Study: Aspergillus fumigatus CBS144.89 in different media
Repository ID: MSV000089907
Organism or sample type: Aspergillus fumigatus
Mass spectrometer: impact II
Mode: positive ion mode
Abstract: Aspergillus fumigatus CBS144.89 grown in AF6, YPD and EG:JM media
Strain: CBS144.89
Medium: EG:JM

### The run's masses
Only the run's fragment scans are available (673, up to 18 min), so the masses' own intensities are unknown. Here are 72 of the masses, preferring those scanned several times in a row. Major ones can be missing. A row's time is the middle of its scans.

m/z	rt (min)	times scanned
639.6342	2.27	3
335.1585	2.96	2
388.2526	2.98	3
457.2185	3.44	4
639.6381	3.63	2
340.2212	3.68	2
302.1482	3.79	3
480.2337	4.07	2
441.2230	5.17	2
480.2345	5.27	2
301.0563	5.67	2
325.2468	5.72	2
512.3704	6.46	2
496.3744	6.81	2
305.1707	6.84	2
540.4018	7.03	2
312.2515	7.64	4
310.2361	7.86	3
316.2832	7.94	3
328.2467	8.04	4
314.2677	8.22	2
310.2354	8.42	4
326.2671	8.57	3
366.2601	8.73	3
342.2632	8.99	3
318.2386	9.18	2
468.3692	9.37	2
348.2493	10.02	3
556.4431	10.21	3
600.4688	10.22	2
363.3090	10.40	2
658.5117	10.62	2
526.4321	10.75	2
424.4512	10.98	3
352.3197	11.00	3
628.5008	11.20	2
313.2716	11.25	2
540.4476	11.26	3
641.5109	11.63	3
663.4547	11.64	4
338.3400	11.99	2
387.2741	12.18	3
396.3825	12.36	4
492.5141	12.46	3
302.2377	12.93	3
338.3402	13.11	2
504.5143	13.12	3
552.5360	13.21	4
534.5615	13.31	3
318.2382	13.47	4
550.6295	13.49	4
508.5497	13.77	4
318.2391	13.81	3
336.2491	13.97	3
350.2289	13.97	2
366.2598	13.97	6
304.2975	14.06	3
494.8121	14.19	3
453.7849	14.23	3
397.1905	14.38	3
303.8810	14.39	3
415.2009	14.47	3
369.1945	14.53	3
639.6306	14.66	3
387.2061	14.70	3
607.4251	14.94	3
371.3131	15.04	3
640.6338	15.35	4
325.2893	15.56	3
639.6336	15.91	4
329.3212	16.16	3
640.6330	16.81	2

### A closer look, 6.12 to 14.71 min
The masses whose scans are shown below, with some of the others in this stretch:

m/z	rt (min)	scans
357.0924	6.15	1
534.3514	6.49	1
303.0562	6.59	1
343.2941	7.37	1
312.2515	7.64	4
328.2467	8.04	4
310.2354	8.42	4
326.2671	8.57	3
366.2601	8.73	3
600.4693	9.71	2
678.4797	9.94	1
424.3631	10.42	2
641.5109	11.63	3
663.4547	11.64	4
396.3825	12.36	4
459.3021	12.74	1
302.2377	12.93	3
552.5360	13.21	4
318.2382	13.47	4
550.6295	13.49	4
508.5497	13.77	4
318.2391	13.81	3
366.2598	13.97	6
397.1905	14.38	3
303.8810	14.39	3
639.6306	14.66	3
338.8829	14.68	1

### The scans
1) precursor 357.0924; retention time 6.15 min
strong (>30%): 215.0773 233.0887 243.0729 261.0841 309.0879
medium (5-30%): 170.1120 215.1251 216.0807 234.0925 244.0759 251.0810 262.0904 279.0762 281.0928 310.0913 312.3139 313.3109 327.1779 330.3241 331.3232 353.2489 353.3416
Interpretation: Ion formula probably C15H21N2O4S2+.

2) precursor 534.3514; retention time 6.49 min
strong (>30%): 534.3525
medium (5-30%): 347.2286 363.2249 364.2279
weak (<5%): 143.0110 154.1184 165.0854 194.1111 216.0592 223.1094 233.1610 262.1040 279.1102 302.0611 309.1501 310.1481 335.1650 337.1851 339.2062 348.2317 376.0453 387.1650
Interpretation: Ion formula probably C27H49N3NaO6+.

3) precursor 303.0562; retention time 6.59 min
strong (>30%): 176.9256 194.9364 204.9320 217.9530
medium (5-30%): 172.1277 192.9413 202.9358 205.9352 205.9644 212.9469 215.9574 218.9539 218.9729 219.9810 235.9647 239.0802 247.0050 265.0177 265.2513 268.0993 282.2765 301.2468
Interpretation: Reads as inorganic or metal-containing ion.

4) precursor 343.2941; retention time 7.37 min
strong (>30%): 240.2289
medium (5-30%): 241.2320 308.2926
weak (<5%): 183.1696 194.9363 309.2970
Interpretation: Composition C19H39N2O3+; not identified further. Some main peaks are unassigned, so the spectrum may be mixed.

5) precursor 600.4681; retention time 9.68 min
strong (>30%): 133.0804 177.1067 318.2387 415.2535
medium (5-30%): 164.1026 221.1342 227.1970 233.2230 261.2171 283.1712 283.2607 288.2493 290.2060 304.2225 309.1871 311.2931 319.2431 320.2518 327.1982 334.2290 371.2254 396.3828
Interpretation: Ion formula probably C30H66NO10+.

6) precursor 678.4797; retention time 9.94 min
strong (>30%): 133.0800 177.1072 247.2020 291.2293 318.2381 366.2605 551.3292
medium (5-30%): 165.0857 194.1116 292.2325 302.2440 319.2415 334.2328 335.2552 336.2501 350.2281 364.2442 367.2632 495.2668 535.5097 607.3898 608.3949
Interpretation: Ion formula probably C35H68NO11+.

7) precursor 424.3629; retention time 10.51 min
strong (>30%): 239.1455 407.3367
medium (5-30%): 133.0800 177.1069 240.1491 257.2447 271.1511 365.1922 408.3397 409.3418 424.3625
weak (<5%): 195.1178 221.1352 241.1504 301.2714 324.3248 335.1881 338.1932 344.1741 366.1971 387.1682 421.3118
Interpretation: Likely Laureth-5, CCCCCCCCCCCCOCCOCCOCCOCCOCCO or a close isomer (C22H46O6, [M+NH4]+).

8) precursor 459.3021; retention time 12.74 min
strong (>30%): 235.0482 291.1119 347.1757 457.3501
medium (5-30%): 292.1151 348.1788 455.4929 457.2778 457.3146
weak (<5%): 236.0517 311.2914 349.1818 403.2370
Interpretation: Composition C28H44O3P+; not identified further. A better scan would help confirm this.

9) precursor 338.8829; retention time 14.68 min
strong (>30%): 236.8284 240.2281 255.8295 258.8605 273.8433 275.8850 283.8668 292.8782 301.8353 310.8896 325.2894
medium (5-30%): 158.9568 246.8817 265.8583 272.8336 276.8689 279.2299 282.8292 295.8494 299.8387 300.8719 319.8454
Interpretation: Reads as inorganic or metal-containing ion.

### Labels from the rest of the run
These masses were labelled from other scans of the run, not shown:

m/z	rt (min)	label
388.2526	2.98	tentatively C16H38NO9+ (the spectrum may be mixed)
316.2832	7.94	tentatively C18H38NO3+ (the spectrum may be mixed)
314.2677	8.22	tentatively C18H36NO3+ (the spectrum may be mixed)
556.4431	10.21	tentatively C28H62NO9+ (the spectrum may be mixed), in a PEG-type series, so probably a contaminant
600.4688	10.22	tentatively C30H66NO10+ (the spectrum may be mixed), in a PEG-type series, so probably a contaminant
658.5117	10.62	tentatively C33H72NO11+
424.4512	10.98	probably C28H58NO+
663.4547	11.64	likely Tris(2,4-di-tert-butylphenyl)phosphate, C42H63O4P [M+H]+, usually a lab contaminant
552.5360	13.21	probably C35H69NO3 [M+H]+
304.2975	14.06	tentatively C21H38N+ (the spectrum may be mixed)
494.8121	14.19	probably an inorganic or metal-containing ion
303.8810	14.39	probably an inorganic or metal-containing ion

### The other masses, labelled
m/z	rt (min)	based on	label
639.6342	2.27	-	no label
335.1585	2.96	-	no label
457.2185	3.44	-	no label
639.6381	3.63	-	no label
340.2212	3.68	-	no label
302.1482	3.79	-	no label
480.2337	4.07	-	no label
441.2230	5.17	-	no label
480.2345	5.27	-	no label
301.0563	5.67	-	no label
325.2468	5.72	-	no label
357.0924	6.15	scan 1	tentatively C15H21N2O4S2+
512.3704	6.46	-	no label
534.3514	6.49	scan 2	tentatively C27H49N3NaO6+
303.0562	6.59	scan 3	probably an inorganic or metal-containing ion
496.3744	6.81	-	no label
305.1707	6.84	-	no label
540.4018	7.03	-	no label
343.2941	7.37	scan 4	probably C19H39N2O3+ (the spectrum may be mixed)
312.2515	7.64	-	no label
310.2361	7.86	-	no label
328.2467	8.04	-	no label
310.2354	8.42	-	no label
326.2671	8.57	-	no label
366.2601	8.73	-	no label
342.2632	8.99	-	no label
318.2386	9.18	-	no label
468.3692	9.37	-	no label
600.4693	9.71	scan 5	tentatively C30H66NO10+, in a PEG-type series, so probably a contaminant
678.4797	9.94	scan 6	tentatively C35H68NO11+, in a PEG-type series, so probably a contaminant
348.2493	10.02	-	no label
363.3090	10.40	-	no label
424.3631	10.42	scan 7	likely Laureth-5 or an isomer, C22H46O6 [M+NH4]+, usually a lab contaminant
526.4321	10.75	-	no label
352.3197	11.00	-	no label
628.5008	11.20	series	likely a PEG-type polymer or detergent, one of a series 44.026 Da apart in neutral mass
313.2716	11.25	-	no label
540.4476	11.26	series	likely a PEG-type polymer or detergent, one of a series 44.026 Da apart in neutral mass
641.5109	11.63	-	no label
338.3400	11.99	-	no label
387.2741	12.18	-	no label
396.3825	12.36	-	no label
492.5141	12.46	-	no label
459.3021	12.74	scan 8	probably C28H44O3P+
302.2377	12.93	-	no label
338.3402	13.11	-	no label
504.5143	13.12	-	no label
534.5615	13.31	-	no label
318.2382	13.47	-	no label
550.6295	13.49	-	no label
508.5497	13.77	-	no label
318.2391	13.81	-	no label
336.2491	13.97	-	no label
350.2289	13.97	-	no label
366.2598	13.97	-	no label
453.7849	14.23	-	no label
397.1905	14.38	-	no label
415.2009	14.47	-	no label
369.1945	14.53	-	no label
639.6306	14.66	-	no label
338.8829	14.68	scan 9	probably an inorganic or metal-containing ion
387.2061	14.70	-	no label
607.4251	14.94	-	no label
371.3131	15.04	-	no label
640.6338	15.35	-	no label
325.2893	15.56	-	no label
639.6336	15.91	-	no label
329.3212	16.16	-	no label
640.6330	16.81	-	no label